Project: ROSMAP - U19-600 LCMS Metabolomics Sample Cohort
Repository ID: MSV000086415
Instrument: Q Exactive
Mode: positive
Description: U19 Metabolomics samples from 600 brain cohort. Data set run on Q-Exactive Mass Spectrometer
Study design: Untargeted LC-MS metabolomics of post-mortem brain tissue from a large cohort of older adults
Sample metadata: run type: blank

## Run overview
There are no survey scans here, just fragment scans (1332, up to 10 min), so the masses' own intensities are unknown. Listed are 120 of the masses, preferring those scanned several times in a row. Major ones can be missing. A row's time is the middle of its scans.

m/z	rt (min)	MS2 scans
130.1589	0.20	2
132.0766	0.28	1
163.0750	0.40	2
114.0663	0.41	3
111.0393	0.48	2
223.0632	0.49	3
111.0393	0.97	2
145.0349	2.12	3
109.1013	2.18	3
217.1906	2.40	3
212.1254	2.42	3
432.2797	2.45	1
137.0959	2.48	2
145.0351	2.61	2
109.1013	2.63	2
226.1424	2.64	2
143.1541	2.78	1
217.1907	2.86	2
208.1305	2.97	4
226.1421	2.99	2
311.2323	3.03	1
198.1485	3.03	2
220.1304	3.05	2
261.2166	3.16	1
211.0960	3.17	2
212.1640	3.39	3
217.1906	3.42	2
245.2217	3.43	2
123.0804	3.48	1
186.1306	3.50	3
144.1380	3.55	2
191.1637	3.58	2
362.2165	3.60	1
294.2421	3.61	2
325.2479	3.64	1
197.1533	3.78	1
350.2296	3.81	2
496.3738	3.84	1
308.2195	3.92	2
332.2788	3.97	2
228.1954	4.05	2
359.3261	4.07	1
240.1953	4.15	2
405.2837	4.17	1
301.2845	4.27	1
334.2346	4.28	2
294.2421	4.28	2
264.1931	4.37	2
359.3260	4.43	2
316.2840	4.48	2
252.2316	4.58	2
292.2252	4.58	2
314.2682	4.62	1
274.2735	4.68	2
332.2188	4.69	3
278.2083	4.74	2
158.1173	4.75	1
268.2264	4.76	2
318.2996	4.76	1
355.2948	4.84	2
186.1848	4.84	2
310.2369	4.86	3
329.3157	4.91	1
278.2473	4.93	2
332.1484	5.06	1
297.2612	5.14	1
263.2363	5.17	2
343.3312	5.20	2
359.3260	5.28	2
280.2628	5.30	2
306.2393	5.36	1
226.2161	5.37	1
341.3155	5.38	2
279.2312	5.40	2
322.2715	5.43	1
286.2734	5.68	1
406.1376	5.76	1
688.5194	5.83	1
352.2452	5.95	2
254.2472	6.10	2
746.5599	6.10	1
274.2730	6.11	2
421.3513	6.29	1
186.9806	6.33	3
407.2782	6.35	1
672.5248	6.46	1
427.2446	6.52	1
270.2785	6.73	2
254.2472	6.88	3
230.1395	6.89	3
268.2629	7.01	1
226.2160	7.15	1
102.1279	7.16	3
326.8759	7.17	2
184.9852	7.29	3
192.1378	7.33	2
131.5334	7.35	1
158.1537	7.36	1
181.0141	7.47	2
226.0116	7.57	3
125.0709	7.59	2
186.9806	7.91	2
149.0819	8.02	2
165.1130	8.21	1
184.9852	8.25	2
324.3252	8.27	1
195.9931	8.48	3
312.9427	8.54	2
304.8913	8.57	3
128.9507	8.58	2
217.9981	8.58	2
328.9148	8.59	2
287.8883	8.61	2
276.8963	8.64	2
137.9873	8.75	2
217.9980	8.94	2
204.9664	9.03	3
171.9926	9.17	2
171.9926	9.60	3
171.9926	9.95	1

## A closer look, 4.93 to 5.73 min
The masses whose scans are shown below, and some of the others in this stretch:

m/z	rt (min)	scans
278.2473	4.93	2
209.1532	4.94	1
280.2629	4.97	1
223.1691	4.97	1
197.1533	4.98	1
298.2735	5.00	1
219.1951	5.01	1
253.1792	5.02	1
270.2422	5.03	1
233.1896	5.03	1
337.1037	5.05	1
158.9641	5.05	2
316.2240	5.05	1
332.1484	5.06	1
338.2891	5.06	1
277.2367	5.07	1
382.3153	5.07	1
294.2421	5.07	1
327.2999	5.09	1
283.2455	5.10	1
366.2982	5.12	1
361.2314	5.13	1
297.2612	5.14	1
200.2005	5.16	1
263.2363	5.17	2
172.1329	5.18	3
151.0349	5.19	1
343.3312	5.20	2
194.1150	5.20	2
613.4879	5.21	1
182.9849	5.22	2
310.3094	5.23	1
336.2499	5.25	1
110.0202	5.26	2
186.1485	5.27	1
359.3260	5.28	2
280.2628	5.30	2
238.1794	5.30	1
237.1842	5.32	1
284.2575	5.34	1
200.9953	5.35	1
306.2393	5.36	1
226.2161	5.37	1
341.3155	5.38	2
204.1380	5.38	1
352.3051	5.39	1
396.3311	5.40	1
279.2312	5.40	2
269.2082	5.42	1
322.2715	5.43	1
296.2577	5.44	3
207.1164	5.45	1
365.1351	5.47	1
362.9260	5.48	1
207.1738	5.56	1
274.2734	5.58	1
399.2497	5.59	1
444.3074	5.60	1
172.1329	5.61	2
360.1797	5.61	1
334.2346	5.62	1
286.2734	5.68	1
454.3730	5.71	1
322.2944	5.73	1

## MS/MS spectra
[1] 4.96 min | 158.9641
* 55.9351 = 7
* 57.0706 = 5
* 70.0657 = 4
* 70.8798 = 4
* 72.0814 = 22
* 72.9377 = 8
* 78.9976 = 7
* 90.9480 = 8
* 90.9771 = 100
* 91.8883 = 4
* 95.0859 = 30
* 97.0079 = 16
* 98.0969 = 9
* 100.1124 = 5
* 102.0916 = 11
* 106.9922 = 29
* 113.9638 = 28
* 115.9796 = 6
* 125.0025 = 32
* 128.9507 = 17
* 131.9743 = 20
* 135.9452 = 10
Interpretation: Likely salt cluster ion. This scan alone may not settle the call.

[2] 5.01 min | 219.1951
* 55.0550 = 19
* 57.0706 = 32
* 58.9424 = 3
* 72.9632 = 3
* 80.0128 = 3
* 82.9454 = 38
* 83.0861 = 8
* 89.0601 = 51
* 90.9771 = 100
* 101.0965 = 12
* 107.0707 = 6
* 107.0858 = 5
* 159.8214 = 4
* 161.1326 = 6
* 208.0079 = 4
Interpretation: Ion formula probably C12H27O3+. Some main peaks are unassigned, so the spectrum may be mixed.

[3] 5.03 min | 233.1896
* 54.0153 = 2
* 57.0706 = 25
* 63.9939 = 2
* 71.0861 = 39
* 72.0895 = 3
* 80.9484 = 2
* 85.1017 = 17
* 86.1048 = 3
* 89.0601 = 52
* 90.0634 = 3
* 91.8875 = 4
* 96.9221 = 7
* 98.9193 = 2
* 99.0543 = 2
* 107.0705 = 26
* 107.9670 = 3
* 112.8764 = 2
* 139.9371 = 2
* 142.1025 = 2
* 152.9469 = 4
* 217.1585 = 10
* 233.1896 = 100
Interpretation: Ion formula probably C16H25O+. This ion alone may not settle the call.
Peak formulas, by exact mass: 233.1896 = C16H25O+ precursor | 217.1585 = C15H21O+ (CH4 lost) | 85.1017 = C6H13+ | 71.0861 = C5H11+ | 57.0706 = C4H9+

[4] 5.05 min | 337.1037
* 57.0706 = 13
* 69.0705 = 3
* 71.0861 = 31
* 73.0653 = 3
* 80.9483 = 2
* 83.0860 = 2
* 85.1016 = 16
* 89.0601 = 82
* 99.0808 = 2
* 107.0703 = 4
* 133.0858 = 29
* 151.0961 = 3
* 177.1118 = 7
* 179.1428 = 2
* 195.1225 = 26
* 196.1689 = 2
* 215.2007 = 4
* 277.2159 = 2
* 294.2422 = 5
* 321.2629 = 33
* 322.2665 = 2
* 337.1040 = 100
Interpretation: Ion formula probably C18H18NaO5+. This scan alone may not settle the call.
Peak formulas, by exact mass: 337.1040 = C18H18NaO5+ precursor | 107.0703 = C4H11O3+ | 85.1016 = C6H13+ | 71.0861 = C5H11+ | 57.0706 = C4H9+

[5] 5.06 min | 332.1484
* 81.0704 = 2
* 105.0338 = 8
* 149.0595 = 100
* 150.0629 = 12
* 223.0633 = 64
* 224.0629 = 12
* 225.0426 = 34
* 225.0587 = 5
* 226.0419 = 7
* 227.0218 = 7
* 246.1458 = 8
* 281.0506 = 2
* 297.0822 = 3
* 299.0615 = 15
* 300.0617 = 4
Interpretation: [M+NH4]+ of C18H18O5, probably Diethylene glycol dibenzoate, O=C(OCCOCCOC(=O)c1ccccc1)c1ccccc1. Some main peaks are unassigned, so the spectrum may be mixed.

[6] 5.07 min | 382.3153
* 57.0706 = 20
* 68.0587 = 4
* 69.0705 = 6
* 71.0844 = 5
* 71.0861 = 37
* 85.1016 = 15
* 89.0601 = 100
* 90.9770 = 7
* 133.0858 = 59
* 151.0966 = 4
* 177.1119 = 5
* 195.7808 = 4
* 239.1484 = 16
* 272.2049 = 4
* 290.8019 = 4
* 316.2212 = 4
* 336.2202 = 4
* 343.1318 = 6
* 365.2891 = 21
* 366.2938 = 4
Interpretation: [M+NH4]+ of C19H40O6; a weak lead is 3,6,9,12,15-Pentaoxatetracosan-1-ol, CCCCCCCCCOCCOCCOCCOCCOCCO or something close to it. Likely class: Organooxygen compounds.
Peak formulas, by exact mass: 365.2891 = C19H41O6+ (NH3 lost) | 239.1484 = C10H23O6+ | 177.1119 = C8H17O4+ | 133.0858 = C6H13O3+ | 89.0601 = C4H9O2+ | 85.1016 = C6H13+ | 71.0861 = C5H11+ | 69.0705 = C5H9+ | 57.0706 = C4H9+
Ranked candidates for C19H40O6 [M+NH4]+: 3,6,9,12,15-Pentaoxatetracosan-1-ol, CCCCCCCCCOCCOCCOCCOCCOCCO: 0.37 | CCC(C)CCCCCOCCOCCOCCOCCOCCO: 0.07 | CCCCCCC(C)COCCOCCOCCOCCOCCO: 0.07 | CCCC(C)CCCCOCCOCCOCCOCCOCCO: 0.05 | CCCCCC(C)CCOCCOCCOCCOCCOCCO: 0.05 | other: 0.39

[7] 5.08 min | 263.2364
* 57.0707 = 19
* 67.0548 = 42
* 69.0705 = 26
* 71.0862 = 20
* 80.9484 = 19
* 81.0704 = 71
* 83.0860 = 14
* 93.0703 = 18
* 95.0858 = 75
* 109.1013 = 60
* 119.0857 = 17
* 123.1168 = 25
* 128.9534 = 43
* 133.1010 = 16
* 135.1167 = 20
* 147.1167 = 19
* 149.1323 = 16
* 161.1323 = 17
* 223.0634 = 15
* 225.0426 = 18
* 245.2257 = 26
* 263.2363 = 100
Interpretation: Ion formula C18H31O+; adduct and structure open.
Peak formulas, by exact mass: 263.2363 = C18H31O+ precursor | 245.2257 = C18H29+ (H2O lost) | 161.1323 = C12H17+ | 149.1323 = C11H17+ | 147.1167 = C11H15+ | 135.1167 = C10H15+ | 133.1010 = C10H13+ | 123.1168 = C9H15+ | 119.0857 = C9H11+ | 109.1013 = C8H13+ | 95.0858 = C7H11+ | 93.0703 = C7H9+ | 83.0860 = C6H11+ | 81.0704 = C6H9+ | 71.0862 = C5H11+ | 69.0705 = C5H9+ | 67.0548 = C5H7+ | 57.0707 = C4H9+

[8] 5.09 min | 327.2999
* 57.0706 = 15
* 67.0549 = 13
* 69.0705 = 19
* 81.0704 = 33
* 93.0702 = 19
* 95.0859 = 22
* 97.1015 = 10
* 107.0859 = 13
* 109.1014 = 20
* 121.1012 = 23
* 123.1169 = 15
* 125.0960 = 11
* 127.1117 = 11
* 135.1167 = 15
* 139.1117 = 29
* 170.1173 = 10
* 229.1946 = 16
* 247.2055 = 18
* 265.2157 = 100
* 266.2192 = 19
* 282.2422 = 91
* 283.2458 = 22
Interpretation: Neutral losses: C2H7N to 282.2422. Low-mass fragments fit 139.1117 C9H15O+, 127.1117 C8H15O+, 125.0960 C8H13O+, 123.1169 C9H15+, 121.1012 C9H13+, 109.1014 C8H13+, 107.0859 C8H11+, 97.1015 C7H13+, 95.0859 C7H11+, 93.0702 C7H9+, 81.0704 C6H9+, 69.0705 C5H9+, 67.0549 C5H7+. Candidate ion formulas, none certain: C19H39N2O2+ 0.38. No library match.

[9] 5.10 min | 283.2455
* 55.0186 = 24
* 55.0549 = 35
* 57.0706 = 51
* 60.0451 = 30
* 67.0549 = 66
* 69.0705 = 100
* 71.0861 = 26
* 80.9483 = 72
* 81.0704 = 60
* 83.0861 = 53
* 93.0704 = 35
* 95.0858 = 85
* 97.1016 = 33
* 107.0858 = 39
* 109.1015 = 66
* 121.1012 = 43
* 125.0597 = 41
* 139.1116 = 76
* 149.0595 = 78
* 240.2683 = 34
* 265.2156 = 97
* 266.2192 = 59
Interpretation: Ion formula probably C17H32NO2+. The selected precursor is its M+1 isotope peak.

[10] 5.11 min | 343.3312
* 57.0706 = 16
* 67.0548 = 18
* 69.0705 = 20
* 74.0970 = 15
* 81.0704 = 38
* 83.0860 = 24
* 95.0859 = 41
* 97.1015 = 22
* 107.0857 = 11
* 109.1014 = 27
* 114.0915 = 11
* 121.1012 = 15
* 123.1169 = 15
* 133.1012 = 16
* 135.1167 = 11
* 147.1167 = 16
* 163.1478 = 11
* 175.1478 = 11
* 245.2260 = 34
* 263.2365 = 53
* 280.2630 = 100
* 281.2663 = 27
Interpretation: Candidate ion formulas, none certain: C20H43N2O2+ 0.51. Top candidate: [M+H]+ of C20H42N2O2. Assuming C20H43N2O2+: peaks explained: 280.2630 C18H34NO+, 175.1478 C13H19+, 163.1478 C12H19+, 147.1167 C11H15+, 135.1167 C10H15+, 133.1012 C10H13+, 123.1169 C9H15+, 121.1012 C9H13+, 114.0915 C6H12NO+, 109.1014 C8H13+, 107.0857 C8H11+, 97.1015 C7H13+, 95.0859 C7H11+, 83.0860 C6H11+, 81.0704 C6H9+, 74.0970 C4H12N+, 69.0705 C5H9+, 67.0548 C5H7+, 57.0706 C4H9+. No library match.

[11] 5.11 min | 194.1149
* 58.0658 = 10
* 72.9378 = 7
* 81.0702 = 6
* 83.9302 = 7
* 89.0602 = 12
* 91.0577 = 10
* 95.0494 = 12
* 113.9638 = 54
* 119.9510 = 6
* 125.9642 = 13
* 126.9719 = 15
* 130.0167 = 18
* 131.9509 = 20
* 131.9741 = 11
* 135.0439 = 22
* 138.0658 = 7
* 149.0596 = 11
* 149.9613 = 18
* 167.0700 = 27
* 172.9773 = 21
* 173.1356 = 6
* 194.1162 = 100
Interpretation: Likely inorganic or metal-containing ion. This scan alone may not settle the call.

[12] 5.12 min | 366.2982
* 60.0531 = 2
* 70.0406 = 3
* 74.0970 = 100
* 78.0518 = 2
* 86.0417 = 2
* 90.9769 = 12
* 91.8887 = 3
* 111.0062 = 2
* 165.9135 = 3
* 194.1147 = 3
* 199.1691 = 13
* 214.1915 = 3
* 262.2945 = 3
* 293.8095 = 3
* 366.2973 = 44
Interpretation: Low-mass fragments fit 74.0970 C4H12N+. Candidate ion formulas, none certain: C22H40NO3+ 0.27. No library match.

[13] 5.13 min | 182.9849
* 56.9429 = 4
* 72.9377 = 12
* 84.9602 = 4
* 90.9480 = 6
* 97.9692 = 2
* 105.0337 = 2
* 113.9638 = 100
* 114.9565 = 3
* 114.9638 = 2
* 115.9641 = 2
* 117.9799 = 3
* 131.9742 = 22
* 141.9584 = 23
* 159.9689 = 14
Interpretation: Likely inorganic or metal-containing ion.

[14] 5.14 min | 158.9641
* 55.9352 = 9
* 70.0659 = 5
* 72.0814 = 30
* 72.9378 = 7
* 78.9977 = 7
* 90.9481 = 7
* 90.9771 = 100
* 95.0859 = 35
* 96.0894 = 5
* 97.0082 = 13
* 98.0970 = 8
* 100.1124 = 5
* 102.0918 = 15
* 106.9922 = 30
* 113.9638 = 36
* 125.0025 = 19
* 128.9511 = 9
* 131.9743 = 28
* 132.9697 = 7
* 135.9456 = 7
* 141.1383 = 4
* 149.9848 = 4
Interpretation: Likely salt cluster ion.

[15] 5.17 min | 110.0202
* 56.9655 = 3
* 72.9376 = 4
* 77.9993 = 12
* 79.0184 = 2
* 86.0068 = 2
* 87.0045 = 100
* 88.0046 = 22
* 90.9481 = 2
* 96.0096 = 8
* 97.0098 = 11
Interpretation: Likely inorganic or metal-containing ion. This scan alone may not settle the call.

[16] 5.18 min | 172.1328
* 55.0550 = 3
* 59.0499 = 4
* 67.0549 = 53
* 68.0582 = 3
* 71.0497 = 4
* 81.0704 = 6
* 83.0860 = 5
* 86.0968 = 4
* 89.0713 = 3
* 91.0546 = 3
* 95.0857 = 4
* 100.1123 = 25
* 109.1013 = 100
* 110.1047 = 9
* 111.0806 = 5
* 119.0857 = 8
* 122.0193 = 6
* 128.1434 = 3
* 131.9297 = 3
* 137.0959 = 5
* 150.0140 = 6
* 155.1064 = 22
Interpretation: Ion formula C9H18NO2+; adduct and structure open.
Peak formulas, by exact mass: 155.1064 = C9H15O2+ (NH3 lost) | 137.0959 = C9H13O+ (H2O + NH3 lost) | 119.0857 = C9H11+ (2 H2O + NH3 lost) | 111.0806 = C7H11O+ (C2H7NO lost) | 109.1013 = C8H13+ (CH5NO2 lost) | 95.0857 = C7H11+ (C2H7NO2 lost) | 83.0860 = C6H11+ (C3H7NO2 lost) | 81.0704 = C6H9+ (C3H9NO2 lost) | 67.0549 = C5H7+ | 59.0499 = C3H7O+

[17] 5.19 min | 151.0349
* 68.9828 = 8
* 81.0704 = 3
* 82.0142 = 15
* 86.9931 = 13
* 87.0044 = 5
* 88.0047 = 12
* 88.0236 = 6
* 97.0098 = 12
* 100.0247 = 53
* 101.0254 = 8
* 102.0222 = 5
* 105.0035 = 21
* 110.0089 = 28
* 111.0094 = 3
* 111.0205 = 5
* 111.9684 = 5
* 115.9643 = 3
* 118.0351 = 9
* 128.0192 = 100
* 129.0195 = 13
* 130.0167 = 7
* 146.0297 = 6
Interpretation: Reads as magnesium adduct ion (MgC5H7N2O2+).

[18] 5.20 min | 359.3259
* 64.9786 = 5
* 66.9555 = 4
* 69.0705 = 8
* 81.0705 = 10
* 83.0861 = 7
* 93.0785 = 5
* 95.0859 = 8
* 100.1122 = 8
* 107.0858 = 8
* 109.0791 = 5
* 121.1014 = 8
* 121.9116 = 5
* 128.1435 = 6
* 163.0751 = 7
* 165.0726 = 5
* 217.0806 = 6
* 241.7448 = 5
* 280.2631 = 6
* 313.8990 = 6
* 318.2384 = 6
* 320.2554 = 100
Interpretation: Ion formula probably C20H43N2O3+. This spectrum alone may not be enough to confirm it. Some main peaks are unassigned, so the spectrum may be mixed.

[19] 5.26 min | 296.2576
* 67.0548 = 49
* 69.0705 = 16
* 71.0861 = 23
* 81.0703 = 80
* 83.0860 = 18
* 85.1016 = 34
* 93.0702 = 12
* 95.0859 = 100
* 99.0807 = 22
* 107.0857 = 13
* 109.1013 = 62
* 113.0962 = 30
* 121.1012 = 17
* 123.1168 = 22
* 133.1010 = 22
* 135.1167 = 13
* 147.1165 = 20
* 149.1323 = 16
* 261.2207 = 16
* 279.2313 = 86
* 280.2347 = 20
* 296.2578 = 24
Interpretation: Ion formula C18H34NO2+; adduct and structure open.
Peak formulas, by exact mass: 296.2578 = C18H34NO2+ precursor | 279.2313 = C18H31O2+ (NH3 lost) | 261.2207 = C18H29O+ (H2O + NH3 lost) | 149.1323 = C11H17+ | 147.1165 = C11H15+ | 135.1167 = C10H15+ | 133.1010 = C10H13+ | 123.1168 = C9H15+ | 121.1012 = C9H13+ | 113.0962 = C7H13O+ | 109.1013 = C8H13+ | 107.0857 = C8H11+ | 99.0807 = C6H11O+ | 95.0859 = C7H11+ | 93.0702 = C7H9+ | 85.1016 = C6H13+ | 83.0860 = C6H11+ | 81.0703 = C6H9+ | 71.0861 = C5H11+ | 69.0705 = C5H9+ | 67.0548 = C5H7+

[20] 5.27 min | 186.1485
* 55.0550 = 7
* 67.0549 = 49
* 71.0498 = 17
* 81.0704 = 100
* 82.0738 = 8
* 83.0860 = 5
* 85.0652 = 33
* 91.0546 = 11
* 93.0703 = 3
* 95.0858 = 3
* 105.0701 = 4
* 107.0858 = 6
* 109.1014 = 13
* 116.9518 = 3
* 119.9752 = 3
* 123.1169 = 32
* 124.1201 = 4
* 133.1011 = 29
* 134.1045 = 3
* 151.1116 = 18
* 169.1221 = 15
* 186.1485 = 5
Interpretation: Ion formula C10H20NO2+; adduct and structure open.
Peak formulas, by exact mass: 186.1485 = C10H20NO2+ precursor | 169.1221 = C10H17O2+ (NH3 lost) | 151.1116 = C10H15O+ (H2O + NH3 lost) | 133.1011 = C10H13+ (2 H2O + NH3 lost) | 123.1169 = C9H15+ (CH5NO2 lost) | 109.1014 = C8H13+ (C2H7NO2 lost) | 107.0858 = C8H11+ | 91.0546 = C7H7+ | 85.0652 = C5H9O+ | 83.0860 = C6H11+ | 81.0704 = C6H9+ | 71.0498 = C4H7O+ | 67.0549 = C5H7+ | 55.0550 = C4H7+

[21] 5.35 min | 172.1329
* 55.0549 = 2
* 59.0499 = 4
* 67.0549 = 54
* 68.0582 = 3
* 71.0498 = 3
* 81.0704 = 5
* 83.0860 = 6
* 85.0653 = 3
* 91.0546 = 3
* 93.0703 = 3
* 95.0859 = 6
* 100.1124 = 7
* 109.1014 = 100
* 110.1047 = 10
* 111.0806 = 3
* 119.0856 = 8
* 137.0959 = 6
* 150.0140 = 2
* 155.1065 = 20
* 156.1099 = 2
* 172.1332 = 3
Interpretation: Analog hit: FA 9:2 | [M+H]+ | delta +17.0265 | +H3N. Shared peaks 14, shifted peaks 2. Ion formula C9H18NO2+. Likely change: ammonia added, most simply the ammonium adduct of the same compound. The scaffold is a hypothesis.
Peak formulas, by exact mass: 172.1332 = C9H18NO2+ precursor | 155.1065 = C9H15O2+ (NH3 lost) | 137.0959 = C9H13O+ (H2O + NH3 lost) | 119.0856 = C9H11+ (2 H2O + NH3 lost) | 111.0806 = C7H11O+ (C2H7NO lost) | 109.1014 = C8H13+ (CH5NO2 lost) | 100.1124 = C6H14N+ (C3H4O2 lost) | 95.0859 = C7H11+ (C2H7NO2 lost) | 93.0703 = C7H9+ | 91.0546 = C7H7+ | 85.0653 = C5H9O+ (C4H9NO lost) | 83.0860 = C6H11+ (C3H7NO2 lost) | 81.0704 = C6H9+ (C3H9NO2 lost) | 71.0498 = C4H7O+ | 67.0549 = C5H7+ | 59.0499 = C3H7O+ | 55.0549 = C4H7+

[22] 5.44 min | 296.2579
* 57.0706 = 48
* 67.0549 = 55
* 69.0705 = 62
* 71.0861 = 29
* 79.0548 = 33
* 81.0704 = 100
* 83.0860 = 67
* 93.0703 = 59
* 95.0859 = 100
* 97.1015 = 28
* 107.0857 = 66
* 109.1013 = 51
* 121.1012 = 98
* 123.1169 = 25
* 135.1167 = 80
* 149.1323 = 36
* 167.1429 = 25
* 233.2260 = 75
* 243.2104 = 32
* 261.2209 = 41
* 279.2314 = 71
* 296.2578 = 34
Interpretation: Ion formula C18H34NO2+; adduct and structure open.
Peak formulas, by exact mass: 296.2578 = C18H34NO2+ precursor | 279.2314 = C18H31O2+ (NH3 lost) | 261.2209 = C18H29O+ (H2O + NH3 lost) | 243.2104 = C18H27+ (2 H2O + NH3 lost) | 233.2260 = C17H29+ (CH5NO2 lost) | 167.1429 = C11H19O+ | 149.1323 = C11H17+ | 135.1167 = C10H15+ | 123.1169 = C9H15+ | 121.1012 = C9H13+ | 109.1013 = C8H13+ | 107.0857 = C8H11+ | 97.1015 = C7H13+ | 95.0859 = C7H11+ | 93.0703 = C7H9+ | 83.0860 = C6H11+ | 81.0704 = C6H9+ | 79.0548 = C6H7+ | 71.0861 = C5H11+ | 69.0705 = C5H9+ | 67.0549 = C5H7+ | 57.0706 = C4H9+

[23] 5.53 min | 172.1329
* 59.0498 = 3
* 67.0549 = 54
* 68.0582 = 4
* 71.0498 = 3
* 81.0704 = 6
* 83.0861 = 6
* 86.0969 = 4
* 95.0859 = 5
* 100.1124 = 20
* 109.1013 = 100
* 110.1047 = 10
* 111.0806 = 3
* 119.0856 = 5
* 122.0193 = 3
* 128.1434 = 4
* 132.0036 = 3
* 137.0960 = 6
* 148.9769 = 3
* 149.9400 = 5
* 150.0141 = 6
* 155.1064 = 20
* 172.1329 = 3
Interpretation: Ion formula C9H18NO2+; adduct and structure open.
Peak formulas, by exact mass: 172.1329 = C9H18NO2+ precursor | 155.1064 = C9H15O2+ (NH3 lost) | 137.0960 = C9H13O+ (H2O + NH3 lost) | 119.0856 = C9H11+ (2 H2O + NH3 lost) | 109.1013 = C8H13+ (CH5NO2 lost) | 95.0859 = C7H11+ (C2H7NO2 lost) | 83.0861 = C6H11+ (C3H7NO2 lost) | 81.0704 = C6H9+ (C3H9NO2 lost) | 67.0549 = C5H7+

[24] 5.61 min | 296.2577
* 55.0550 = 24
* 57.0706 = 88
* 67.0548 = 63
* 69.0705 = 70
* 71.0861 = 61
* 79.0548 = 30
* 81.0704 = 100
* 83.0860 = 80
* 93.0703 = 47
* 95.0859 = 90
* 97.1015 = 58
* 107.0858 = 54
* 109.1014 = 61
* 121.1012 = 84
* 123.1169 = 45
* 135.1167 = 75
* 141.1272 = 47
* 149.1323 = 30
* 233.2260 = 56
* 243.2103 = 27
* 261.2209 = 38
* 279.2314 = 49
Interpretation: Ion formula C18H34NO2+; adduct and structure open.
Peak formulas, by exact mass: 279.2314 = C18H31O2+ (NH3 lost) | 261.2209 = C18H29O+ (H2O + NH3 lost) | 243.2103 = C18H27+ (2 H2O + NH3 lost) | 233.2260 = C17H29+ (CH5NO2 lost) | 149.1323 = C11H17+ | 141.1272 = C9H17O+ | 135.1167 = C10H15+ | 123.1169 = C9H15+ | 121.1012 = C9H13+ | 109.1014 = C8H13+ | 107.0858 = C8H11+ | 97.1015 = C7H13+ | 95.0859 = C7H11+ | 93.0703 = C7H9+ | 83.0860 = C6H11+ | 81.0704 = C6H9+ | 79.0548 = C6H7+ | 71.0861 = C5H11+ | 69.0705 = C5H9+ | 67.0548 = C5H7+ | 57.0706 = C4H9+ | 55.0550 = C4H7+

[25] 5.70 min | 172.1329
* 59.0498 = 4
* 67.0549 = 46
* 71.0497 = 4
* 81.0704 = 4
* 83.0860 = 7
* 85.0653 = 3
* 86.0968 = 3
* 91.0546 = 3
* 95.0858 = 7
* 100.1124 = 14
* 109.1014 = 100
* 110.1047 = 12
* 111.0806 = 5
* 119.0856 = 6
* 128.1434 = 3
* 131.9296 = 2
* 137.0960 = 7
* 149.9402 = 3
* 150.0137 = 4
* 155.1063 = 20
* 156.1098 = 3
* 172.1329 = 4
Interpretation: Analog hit: FA 9:2 | [M+H]+ | delta +17.0265 | +H3N. (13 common, 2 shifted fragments) That gives C9H18NO2+. The scaffold is a hypothesis.
Peak formulas, by exact mass: 172.1329 = C9H18NO2+ precursor | 155.1063 = C9H15O2+ (NH3 lost) | 137.0960 = C9H13O+ (H2O + NH3 lost) | 119.0856 = C9H11+ (2 H2O + NH3 lost) | 111.0806 = C7H11O+ (C2H7NO lost) | 109.1014 = C8H13+ (CH5NO2 lost) | 100.1124 = C6H14N+ (C3H4O2 lost) | 95.0858 = C7H11+ (C2H7NO2 lost) | 91.0546 = C7H7+ | 86.0968 = C5H12N+ (C4H6O2 lost) | 85.0653 = C5H9O+ (C4H9NO lost) | 83.0860 = C6H11+ (C3H7NO2 lost) | 81.0704 = C6H9+ (C3H9NO2 lost) | 71.0497 = C4H7O+ | 67.0549 = C5H7+ | 59.0498 = C3H7O+

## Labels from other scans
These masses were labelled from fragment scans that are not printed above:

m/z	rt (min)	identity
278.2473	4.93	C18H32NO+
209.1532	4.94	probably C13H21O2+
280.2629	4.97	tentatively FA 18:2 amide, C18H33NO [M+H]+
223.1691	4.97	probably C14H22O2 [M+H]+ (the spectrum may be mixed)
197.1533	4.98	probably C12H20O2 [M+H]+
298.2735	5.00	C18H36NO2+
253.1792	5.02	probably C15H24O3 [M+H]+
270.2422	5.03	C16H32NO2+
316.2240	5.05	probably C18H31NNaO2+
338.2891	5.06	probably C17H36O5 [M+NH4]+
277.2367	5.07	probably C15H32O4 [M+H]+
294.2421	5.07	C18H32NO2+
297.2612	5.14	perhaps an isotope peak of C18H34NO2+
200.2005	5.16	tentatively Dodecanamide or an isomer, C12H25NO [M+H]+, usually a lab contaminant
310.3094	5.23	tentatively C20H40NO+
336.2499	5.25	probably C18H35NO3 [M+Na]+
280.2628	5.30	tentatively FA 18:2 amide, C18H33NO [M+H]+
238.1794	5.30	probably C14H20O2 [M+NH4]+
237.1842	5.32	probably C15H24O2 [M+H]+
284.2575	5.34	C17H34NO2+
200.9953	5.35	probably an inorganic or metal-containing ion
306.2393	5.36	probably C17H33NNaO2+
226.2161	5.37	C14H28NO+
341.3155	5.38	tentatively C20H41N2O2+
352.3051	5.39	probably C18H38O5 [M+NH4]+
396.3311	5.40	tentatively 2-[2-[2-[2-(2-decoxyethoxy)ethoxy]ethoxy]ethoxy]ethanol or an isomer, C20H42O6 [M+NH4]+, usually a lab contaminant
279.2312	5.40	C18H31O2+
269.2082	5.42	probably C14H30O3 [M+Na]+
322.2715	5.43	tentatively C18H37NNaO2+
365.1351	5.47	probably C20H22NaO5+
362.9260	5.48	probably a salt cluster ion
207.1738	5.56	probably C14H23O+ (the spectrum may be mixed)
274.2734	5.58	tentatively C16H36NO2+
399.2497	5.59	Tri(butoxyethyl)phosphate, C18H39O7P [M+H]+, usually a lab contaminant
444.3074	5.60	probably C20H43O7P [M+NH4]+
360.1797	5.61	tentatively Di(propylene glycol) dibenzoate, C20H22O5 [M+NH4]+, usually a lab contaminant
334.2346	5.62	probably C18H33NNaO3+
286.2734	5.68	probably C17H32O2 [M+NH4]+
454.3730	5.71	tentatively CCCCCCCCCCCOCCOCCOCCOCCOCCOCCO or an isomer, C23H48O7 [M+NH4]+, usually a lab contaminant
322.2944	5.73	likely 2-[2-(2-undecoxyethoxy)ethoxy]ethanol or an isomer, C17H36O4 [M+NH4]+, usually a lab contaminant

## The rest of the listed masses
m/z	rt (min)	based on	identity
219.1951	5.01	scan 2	tentatively C12H27O3+ (the spectrum may be mixed)
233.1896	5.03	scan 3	tentatively C16H25O+
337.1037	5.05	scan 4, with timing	probably [M+Na]+ of the molecule that gives 332.1484 (likely Diethylene glycol dibenzoate), usually a lab contaminant
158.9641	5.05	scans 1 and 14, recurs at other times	probably a salt cluster ion (perhaps background, or a peak's tail)
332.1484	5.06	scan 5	likely Diethylene glycol dibenzoate, C18H18O5 [M+NH4]+ (the spectrum may be mixed), usually a lab contaminant
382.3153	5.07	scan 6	tentatively 3,6,9,12,15-Pentaoxatetracosan-1-ol or an isomer, C19H40O6 [M+NH4]+, usually a lab contaminant
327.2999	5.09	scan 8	no label
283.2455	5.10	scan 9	perhaps an isotope peak of C17H32NO2+
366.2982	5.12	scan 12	no label
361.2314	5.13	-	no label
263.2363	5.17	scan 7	C18H31O+
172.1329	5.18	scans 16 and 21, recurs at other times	C9H18NO2+ (perhaps background, or a peak's tail)
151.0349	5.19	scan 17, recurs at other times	probably a magnesium adduct ion (perhaps background, or a peak's tail)
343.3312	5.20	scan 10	no label
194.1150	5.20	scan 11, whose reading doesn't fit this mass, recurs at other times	no label (perhaps background, or a peak's tail)
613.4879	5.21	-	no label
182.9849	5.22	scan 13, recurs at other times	probably an inorganic or metal-containing ion (perhaps background, or a peak's tail)
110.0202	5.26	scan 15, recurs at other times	probably an inorganic or metal-containing ion (perhaps background, or a peak's tail)
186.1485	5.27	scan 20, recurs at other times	C10H20NO2+ (perhaps background, or a peak's tail)
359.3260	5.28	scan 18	tentatively C20H43N2O3+ (the spectrum may be mixed)
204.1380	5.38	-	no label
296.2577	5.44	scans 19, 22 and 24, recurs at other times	C18H34NO2+ (perhaps background, or a peak's tail)
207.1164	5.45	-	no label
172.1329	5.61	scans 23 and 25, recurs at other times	C9H18NO2+ (perhaps background, or a peak's tail)

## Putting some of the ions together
- At 5.06 min, 2 masses probably come from one molecule, likely Diethylene glycol dibenzoate (C18H18O5), usually a lab contaminant: 332.1484 [M+NH4]+ and 337.1037 [M+Na]+.